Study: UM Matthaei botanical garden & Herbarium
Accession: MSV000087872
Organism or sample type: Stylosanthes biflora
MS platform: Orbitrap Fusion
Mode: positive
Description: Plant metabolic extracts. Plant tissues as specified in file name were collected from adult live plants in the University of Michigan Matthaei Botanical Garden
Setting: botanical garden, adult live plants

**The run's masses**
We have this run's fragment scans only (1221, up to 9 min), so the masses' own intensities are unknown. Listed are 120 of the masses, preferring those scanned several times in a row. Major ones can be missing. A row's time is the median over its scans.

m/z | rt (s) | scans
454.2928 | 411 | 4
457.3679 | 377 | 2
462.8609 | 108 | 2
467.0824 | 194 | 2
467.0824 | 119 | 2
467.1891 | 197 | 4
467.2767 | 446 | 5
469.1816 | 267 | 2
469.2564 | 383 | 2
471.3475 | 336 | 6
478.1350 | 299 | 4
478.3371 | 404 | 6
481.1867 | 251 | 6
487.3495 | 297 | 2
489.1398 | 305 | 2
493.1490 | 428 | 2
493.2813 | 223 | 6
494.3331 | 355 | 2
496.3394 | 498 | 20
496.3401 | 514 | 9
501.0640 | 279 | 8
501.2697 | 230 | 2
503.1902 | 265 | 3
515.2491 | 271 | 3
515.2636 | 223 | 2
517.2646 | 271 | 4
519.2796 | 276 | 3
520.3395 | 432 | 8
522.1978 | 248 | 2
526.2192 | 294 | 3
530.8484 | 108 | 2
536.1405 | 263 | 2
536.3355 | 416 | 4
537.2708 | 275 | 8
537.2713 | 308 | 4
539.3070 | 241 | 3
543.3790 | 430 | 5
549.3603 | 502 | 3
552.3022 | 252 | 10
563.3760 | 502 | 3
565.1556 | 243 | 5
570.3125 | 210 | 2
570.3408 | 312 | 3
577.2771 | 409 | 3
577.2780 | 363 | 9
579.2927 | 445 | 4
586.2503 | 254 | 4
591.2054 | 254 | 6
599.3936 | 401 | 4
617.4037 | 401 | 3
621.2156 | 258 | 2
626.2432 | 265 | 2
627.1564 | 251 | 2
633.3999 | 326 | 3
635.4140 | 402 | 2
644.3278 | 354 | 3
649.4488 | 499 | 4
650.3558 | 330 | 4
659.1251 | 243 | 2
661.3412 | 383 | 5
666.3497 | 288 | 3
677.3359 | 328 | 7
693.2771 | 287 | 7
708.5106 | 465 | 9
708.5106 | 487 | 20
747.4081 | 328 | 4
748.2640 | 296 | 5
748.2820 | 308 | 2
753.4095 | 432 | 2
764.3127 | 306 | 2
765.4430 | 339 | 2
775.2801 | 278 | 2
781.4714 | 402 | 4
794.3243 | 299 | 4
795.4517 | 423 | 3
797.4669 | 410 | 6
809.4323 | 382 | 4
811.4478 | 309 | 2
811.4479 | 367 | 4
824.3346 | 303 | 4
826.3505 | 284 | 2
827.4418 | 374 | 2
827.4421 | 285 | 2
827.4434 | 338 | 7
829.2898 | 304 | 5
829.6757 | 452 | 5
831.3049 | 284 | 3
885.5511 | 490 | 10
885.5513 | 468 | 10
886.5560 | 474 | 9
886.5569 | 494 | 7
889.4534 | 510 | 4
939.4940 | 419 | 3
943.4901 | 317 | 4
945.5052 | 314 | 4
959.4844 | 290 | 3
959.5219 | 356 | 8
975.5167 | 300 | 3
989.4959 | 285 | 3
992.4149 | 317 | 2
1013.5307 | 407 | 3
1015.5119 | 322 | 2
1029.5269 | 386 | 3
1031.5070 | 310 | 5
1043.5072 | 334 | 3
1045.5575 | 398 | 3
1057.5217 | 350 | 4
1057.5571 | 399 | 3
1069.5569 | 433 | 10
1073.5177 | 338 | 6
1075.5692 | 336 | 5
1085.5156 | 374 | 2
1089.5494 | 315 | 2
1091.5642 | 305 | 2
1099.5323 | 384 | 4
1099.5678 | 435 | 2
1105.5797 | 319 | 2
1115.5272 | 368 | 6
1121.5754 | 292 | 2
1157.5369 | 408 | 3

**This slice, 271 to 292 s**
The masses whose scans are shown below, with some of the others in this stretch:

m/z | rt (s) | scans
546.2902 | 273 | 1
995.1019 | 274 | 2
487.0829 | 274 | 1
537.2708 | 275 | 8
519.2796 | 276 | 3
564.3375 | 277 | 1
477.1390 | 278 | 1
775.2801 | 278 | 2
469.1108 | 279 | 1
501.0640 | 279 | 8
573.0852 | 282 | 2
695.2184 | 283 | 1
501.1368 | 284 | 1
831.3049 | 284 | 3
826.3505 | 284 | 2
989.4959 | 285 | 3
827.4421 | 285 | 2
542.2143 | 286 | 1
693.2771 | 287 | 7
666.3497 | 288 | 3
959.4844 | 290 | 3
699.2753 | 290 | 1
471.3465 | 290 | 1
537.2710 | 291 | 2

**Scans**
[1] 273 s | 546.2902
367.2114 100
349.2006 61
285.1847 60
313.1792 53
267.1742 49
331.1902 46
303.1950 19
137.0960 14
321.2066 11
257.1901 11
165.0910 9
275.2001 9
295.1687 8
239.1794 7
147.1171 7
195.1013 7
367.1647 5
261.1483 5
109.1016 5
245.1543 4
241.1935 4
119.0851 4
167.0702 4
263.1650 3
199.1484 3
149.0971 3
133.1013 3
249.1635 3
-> Ion C26H44NO11+, likely [M+NH4]+ of C26H40O11; structure open. Confidence 0.99.
Peak formulas, by exact mass: 109.1016: C8H13+; 137.0960: C9H13O+; 147.1171: C11H15+; 165.0910: C10H13O2+; 195.1013: C11H15O3+; 239.1794: C18H23+; 245.1543: C16H21O2+; 257.1901: C18H25O+; 261.1483: C16H21O3+; 267.1742: C19H23O+; 275.2001: C18H27O2+; 285.1847: C19H25O2+; 295.1687: C20H23O2+; 303.1950: C19H27O3+; 321.2066: C19H29O4+; 349.2006: C20H29O5+; 367.2114: C20H31O6+

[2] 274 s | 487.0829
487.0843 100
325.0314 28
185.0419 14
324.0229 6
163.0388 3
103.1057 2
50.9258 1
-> [M+Na]+ of C21H20O12; a weak lead is Hyperoside, O=c1c(OC2OC(CO)C(O)C(O)C2O)c(-c2ccc(O)c(O)c2)oc2cc(O)cc(O)c12 or something close to it. Confidence 0.64.
Peak formulas, by exact mass: 163.0388: C9H7O3+; 185.0419: C6H10NaO5+; 324.0229: C15H9NaO7+•; 325.0314: C15H10NaO7+; 487.0843: C21H20NaO12+ precursor

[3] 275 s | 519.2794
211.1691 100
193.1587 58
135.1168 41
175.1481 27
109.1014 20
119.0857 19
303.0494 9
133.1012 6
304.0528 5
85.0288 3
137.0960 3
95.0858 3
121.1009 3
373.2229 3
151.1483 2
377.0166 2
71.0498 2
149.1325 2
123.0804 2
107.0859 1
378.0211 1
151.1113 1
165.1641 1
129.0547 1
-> Ion C25H43O11+, likely [M+H]+ of C25H42O11; structure open. Confidence 0.94. Class: Fatty Acyls.
Peak formulas, by exact mass: 109.1014: C8H13+; 119.0857: C9H11+; 133.1012: C10H13+; 135.1168: C10H15+; 175.1481: C13H19+; 193.1587: C13H21O+; 211.1691: C13H23O2+

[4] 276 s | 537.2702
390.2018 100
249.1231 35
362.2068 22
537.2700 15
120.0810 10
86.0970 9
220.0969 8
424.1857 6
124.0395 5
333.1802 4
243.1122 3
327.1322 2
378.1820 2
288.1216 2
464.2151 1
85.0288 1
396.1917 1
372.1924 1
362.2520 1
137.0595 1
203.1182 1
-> Ion C29H37N4O6+, likely [M+H]+ of C29H36N4O6; structure open. Confidence 0.83. Class: Carboxylic acids and derivatives.
Peak formulas, by exact mass: 86.0970: C5H12N+; 120.0810: C8H10N+; 124.0395: C6H6NO2+; 220.0969: C12H14NO3+; 249.1231: C13H17N2O3+; 362.2068: C19H28N3O4+; 390.2018: C20H28N3O5+; 424.1857: C23H26N3O5+; 537.2700: C29H37N4O6+ precursor

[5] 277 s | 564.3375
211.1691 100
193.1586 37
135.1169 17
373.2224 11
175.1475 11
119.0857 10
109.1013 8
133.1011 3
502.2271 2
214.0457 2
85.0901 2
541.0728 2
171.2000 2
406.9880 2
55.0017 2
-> Ion C27H50NO11+, likely [M+NH4]+ of C27H46O11; structure open. Confidence 0.78.
Peak formulas, by exact mass: 109.1013: C8H13+; 119.0857: C9H11+; 135.1169: C10H15+; 175.1475: C13H19+; 193.1586: C13H21O+; 211.1691: C13H23O2+; 373.2224: C19H33O7+

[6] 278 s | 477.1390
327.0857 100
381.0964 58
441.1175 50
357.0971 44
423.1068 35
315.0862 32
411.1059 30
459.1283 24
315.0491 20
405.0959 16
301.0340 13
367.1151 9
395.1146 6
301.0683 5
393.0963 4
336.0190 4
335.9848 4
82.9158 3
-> Composition C23H25O11+; not identified further. Confidence 1.00. Class: Flavonoids.
Peak formulas, by exact mass: 301.0340: C15H9O7+; 315.0491: C16H11O7+; 315.0862: C17H15O6+; 327.0857: C18H15O6+; 357.0971: C19H17O7+; 381.0964: C21H17O7+; 393.0963: C22H17O7+; 395.1146: C22H19O7+; 405.0959: C23H17O7+; 411.1059: C22H19O8+; 423.1068: C23H19O8+; 441.1175: C23H21O9+; 459.1283: C23H23O10+

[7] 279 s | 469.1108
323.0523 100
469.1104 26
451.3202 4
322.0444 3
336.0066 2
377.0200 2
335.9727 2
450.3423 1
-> Best ion formula, uncertain: C22H22NaO10+. Confidence 0.80.
Peak formulas, by exact mass: 323.0523: C16H12NaO6+; 469.1104: C22H22NaO10+ precursor
Possible structures for C22H22O10 [M+Na]+ (probability): Hispidulin 7-rhamnoside, COc1c(OC2OC(C)C(O)C(O)C2O)cc2oc(-c3ccc(O)cc3)cc(=O)c2c1O, p=11%; COc1c(OOC2OC(C)C(O)C(O)C2O)cc2occ(-c3ccccc3)c(=O)c2c1O, p=4%; not listed, p=85%

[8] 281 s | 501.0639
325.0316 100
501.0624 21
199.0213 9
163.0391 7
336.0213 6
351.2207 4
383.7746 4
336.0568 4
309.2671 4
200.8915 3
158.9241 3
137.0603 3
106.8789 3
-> [M+Na]+ of C21H18O13; a weak lead is Quercetin 7-glucuronide, O=C(O)C1OC(Oc2cc(O)c3c(=O)c(O)c(-c4ccc(O)c(O)c4)oc3c2)C(O)C(O)C1O or something close to it. Confidence 0.51. Class: Flavonoids.
Peak formulas, by exact mass: 163.0391: C9H7O3+; 199.0213: C6H8NaO6+; 325.0316: C15H10NaO7+; 501.0624: C21H18NaO13+ precursor

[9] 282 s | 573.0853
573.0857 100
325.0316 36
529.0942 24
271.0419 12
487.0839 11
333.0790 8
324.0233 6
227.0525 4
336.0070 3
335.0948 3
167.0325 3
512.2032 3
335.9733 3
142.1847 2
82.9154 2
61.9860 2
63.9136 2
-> [M+Na]+ of C24H22O15; a weak lead is Quercetin 3-O-malonylglucoside, O=C(O)CC(=O)OCC1OC(Oc2c(-c3ccc(O)c(O)c3)oc3cc(O)cc(O)c3c2=O)C(O)C(O)C1O or something close to it. Confidence 0.54. Class: Flavonoids.
Peak formulas, by exact mass: 167.0325: C6H8NaO4+; 227.0525: C8H12NaO6+; 271.0419: C9H12NaO8+; 324.0233: C15H9NaO7+•; 325.0316: C15H10NaO7+; 487.0839: C21H20NaO12+; 529.0942: C23H22NaO13+; 573.0857: C24H22NaO15+ precursor

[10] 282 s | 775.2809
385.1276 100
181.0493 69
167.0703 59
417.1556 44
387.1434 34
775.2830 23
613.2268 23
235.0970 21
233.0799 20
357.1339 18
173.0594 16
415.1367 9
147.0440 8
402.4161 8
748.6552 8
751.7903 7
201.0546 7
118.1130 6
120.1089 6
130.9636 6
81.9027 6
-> Composition C38H47O17+; not identified further. Confidence 0.97. Class: Lignan glycosides.
Peak formulas, by exact mass: 147.0440: C9H7O2+; 167.0703: C9H11O3+; 173.0594: C11H9O2+; 181.0493: C9H9O4+; 201.0546: C12H9O3+; 233.0799: C13H13O4+; 235.0970: C13H15O4+; 357.1339: C20H21O6+; 385.1276: C21H21O7+; 387.1434: C21H23O7+; 417.1556: C22H25O8+; 613.2268: C32H37O12+; 775.2830: C38H47O17+ precursor

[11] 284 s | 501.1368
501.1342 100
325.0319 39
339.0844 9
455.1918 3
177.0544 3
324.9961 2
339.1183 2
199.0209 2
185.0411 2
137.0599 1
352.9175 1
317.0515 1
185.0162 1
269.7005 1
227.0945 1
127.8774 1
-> Best ion formula, uncertain: C23H26NaO11+. Confidence 0.88.
Peak formulas, by exact mass: 177.0544: C10H9O3+; 199.0209: C6H8NaO6+; 325.0319: C15H10NaO7+; 339.0844: C17H16NaO6+; 501.1342: C23H26NaO11+ precursor

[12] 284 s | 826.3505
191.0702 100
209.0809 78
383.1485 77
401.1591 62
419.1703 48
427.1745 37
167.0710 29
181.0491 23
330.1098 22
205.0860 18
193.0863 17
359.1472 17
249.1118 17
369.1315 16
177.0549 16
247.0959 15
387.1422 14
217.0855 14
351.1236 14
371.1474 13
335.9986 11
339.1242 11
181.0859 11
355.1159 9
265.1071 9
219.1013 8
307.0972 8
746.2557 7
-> Ion C39H56NO18+, likely [M+NH4]+ of C39H52O18; structure open. Confidence 0.93.
Peak formulas, by exact mass: 167.0710: C9H11O3+; 177.0549: C10H9O3+; 181.0491: C9H9O4+; 181.0859: C10H13O3+; 191.0702: C11H11O3+; 193.0863: C11H13O3+; 205.0860: C12H13O3+; 209.0809: C11H13O4+; 217.0855: C13H13O3+; 219.1013: C13H15O3+; 247.0959: C14H15O4+; 249.1118: C14H17O4+; 265.1071: C14H17O5+; 307.0972: C19H15O4+; 330.1098: C18H18O6+•; 339.1242: C20H19O5+; 351.1236: C21H19O5+; 371.1474: C21H23O6+; 383.1485: C22H23O6+; 401.1591: C22H25O7+; 419.1703: C22H27O8+; 427.1745: C24H27O7+

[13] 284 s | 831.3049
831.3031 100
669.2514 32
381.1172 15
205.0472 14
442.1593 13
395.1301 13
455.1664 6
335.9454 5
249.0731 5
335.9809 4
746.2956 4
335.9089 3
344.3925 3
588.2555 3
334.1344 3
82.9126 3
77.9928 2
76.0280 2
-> Elutes with scan 12, and the two masses fit one molecule, C39H52O18, as [M+NH4]+ there and [M+Na]+ here. The ion is then C39H52NaO18+.
Peak formulas, by exact mass: 205.0472: C9H10NaO4+; 249.0731: C11H14NaO5+; 442.1593: C22H27NaO8+•; 669.2514: C33H42NaO13+; 831.3031: C39H52NaO18+ precursor
Possible structures for C39H52O18 [M+Na]+ (probability): COc1cc(CC2COC(c3cc(OC)c(OC(CO)C(O)c4cc(OC)c(OC5OC(CO)C(O)C(O)C5O)c(OC)c4)c(OC)c3)C2CO)cc(OC)c1O (in silico), p=7%; COc1cc(C(O)C(CO)Oc2c(OC)cc(C3OCC(Cc4cc(OC)c(OC5OC(CO)C(O)C(O)C5O)c(OC)c4)C3CO)cc2OC)cc(OC)c1O (in silico), p=4%; not listed, p=89%

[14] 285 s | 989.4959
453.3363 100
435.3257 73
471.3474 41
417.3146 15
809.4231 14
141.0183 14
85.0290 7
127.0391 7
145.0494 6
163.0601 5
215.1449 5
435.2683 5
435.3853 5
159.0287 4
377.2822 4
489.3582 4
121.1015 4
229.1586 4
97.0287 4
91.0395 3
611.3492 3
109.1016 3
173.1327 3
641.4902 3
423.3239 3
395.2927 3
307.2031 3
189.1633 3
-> Ion C48H77O21+, likely [M+H]+ of C48H76O21; structure open. Confidence 0.74.
Peak formulas, by exact mass: 85.0290: C4H5O2+; 127.0391: C6H7O3+; 141.0183: C6H5O4+; 145.0494: C6H9O4+; 159.0287: C6H7O5+; 163.0601: C6H11O5+; 417.3146: C30H41O+; 435.2683: C32H35O+; 435.3257: C30H43O2+; 435.3853: C28H51O3+; 453.3363: C30H45O3+; 471.3474: C30H47O4+; 489.3582: C30H49O5+

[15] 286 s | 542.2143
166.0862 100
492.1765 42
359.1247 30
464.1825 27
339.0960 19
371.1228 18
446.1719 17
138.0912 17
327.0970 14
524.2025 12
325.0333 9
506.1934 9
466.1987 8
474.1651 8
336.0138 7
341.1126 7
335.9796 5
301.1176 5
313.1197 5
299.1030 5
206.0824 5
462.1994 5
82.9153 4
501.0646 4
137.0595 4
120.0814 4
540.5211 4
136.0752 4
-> Ion C27H32N3O9+, likely [M+H]+ of C27H31N3O9; structure open. Confidence 0.96.
Peak formulas, by exact mass: 120.0814: C8H10N+; 136.0752: C8H10NO+; 137.0595: C8H9O2+; 138.0912: C8H12NO+; 166.0862: C9H12NO2+; 206.0824: C11H12NO3+; 299.1030: C16H15N2O4+; 301.1176: C16H17N2O4+; 313.1197: C17H17N2O4+; 327.0970: C17H15N2O5+; 339.0960: C15H17NO8+•; 341.1126: C18H17N2O5+; 359.1247: C18H19N2O6+; 371.1228: C19H19N2O6+; 446.1719: C25H24N3O5+; 464.1825: C25H26N3O6+; 466.1987: C25H28N3O6+; 474.1651: C26H24N3O6+; 492.1765: C26H26N3O7+; 506.1934: C27H28N3O7+; 524.2025: C27H30N3O8+

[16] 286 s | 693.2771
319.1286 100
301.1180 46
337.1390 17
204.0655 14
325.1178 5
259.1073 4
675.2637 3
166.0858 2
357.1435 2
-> Best ion formula, uncertain: C35H41N4O11+. Confidence 0.74. Class: Tetrapyrroles and derivatives.
Peak formulas, by exact mass: 204.0655: C11H10NO3+; 259.1073: C14H15N2O3+; 301.1180: C16H17N2O4+; 319.1286: C16H19N2O5+; 325.1178: C18H17N2O4+; 337.1390: C16H21N2O6+

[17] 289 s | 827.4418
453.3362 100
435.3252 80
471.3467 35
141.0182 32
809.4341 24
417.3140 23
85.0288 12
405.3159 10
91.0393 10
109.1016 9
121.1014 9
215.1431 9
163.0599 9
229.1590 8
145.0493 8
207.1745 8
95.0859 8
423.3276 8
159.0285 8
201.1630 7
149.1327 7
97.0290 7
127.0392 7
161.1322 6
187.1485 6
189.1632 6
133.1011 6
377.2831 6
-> Composition C42H67O16+; not identified further. Confidence 1.00.
Peak formulas, by exact mass: 85.0288: C4H5O2+; 91.0393: C3H7O3+; 95.0859: C7H11+; 97.0290: C5H5O2+; 109.1016: C8H13+; 121.1014: C9H13+; 127.0392: C6H7O3+; 133.1011: C10H13+; 141.0182: C6H5O4+; 145.0493: C6H9O4+; 149.1327: C11H17+; 159.0285: C6H7O5+; 161.1322: C12H17+; 163.0599: C6H11O5+; 187.1485: C14H19+; 189.1632: C14H21+; 201.1630: C15H21+; 207.1745: C14H23O+; 215.1431: C15H19O+; 229.1590: C16H21O+; 377.2831: C27H37O+; 405.3159: C29H41O+; 417.3140: C30H41O+; 423.3276: C29H43O2+; 435.3252: C30H43O2+; 453.3362: C30H45O3+; 471.3467: C30H47O4+; 809.4341: C42H65O15+

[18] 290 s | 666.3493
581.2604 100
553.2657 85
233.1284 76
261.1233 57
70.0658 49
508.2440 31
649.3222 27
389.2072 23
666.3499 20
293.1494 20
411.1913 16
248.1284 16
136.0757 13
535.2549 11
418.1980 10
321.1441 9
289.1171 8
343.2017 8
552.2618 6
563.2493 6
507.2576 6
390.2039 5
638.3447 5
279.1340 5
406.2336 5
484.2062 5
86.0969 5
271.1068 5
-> Best ion formula, uncertain: C35H48N5O8+. Confidence 0.77.
Peak formulas, by exact mass: 70.0658: C4H8N+; 86.0969: C5H12N+; 136.0757: C8H10NO+; 233.1284: C13H17N2O2+; 248.1284: C14H18NO3+; 261.1233: C14H17N2O3+; 279.1340: C14H19N2O4+; 293.1494: C15H21N2O4+; 321.1441: C16H21N2O5+; 343.2017: C20H27N2O3+; 389.2072: C21H29N2O5+; 390.2039: C20H28N3O5+; 406.2336: C21H32N3O5+; 411.1913: C23H27N2O5+; 418.1980: C21H28N3O6+; 484.2062: C25H30N3O7+; 508.2440: C28H34N3O6+; 535.2549: C29H35N4O6+; 553.2657: C29H37N4O7+; 563.2493: C30H35N4O7+; 581.2604: C30H37N4O8+; 649.3222: C35H45N4O8+; 666.3499: C35H48N5O8+ precursor

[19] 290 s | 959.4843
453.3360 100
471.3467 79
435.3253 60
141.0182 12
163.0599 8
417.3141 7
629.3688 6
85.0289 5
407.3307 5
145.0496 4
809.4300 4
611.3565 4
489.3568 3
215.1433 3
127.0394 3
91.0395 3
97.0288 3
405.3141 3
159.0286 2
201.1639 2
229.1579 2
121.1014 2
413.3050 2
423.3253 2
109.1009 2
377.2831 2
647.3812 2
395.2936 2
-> Ion C47H75O20+, likely [M+H]+ of C47H74O20; structure open. Confidence 0.83.
Peak formulas, by exact mass: 85.0289: C4H5O2+; 141.0182: C6H5O4+; 145.0496: C6H9O4+; 163.0599: C6H11O5+; 407.3307: C29H43O+; 417.3141: C30H41O+; 435.3253: C30H43O2+; 453.3360: C30H45O3+; 471.3467: C30H47O4+; 629.3688: C36H53O9+; 809.4300: C42H65O15+

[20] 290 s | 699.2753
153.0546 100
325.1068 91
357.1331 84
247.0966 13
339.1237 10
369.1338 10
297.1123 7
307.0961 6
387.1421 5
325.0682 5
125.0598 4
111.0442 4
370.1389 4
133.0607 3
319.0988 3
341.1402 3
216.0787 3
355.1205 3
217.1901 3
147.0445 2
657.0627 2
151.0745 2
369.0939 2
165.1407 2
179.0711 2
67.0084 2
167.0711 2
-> Formula candidates: C35H43N2O13+, score 0.08. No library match.

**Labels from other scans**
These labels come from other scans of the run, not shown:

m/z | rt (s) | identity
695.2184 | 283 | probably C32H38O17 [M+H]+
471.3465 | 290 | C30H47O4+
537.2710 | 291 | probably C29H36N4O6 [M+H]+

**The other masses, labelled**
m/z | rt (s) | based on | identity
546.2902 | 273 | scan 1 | probably C26H40O11 [M+NH4]+
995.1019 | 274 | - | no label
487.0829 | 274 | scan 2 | tentatively Hyperoside or an isomer, C21H20O12 [M+Na]+
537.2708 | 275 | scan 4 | probably C29H36N4O6 [M+H]+
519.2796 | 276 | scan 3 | probably C25H42O11 [M+H]+
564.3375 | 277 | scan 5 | probably C27H46O11 [M+NH4]+
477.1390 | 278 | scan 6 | C23H25O11+
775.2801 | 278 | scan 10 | C38H47O17+
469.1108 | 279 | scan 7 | tentatively C22H22NaO10+
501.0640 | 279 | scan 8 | tentatively Quercetin 7-glucuronide or an isomer, C21H18O13 [M+Na]+
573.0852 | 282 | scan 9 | tentatively Quercetin 3-O-malonylglucoside or an isomer, C24H22O15 [M+Na]+
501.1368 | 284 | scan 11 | tentatively C23H26NaO11+
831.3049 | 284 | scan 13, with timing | probably [M+Na]+ of the molecule that gives 826.3505 (C39H52O18)
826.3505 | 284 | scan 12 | probably C39H52O18 [M+NH4]+
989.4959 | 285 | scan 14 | probably C48H76O21 [M+H]+
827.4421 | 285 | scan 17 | C42H67O16+
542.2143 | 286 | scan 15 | probably C27H31N3O9 [M+H]+
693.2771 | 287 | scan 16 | tentatively C35H41N4O11+
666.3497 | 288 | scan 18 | tentatively C35H48N5O8+
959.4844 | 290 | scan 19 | probably C47H74O20 [M+H]+
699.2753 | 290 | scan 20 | no label

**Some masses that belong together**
- At 284 s, 2 masses probably come from one molecule, C39H52O18: 826.3505 [M+NH4]+ and 831.3049 [M+Na]+.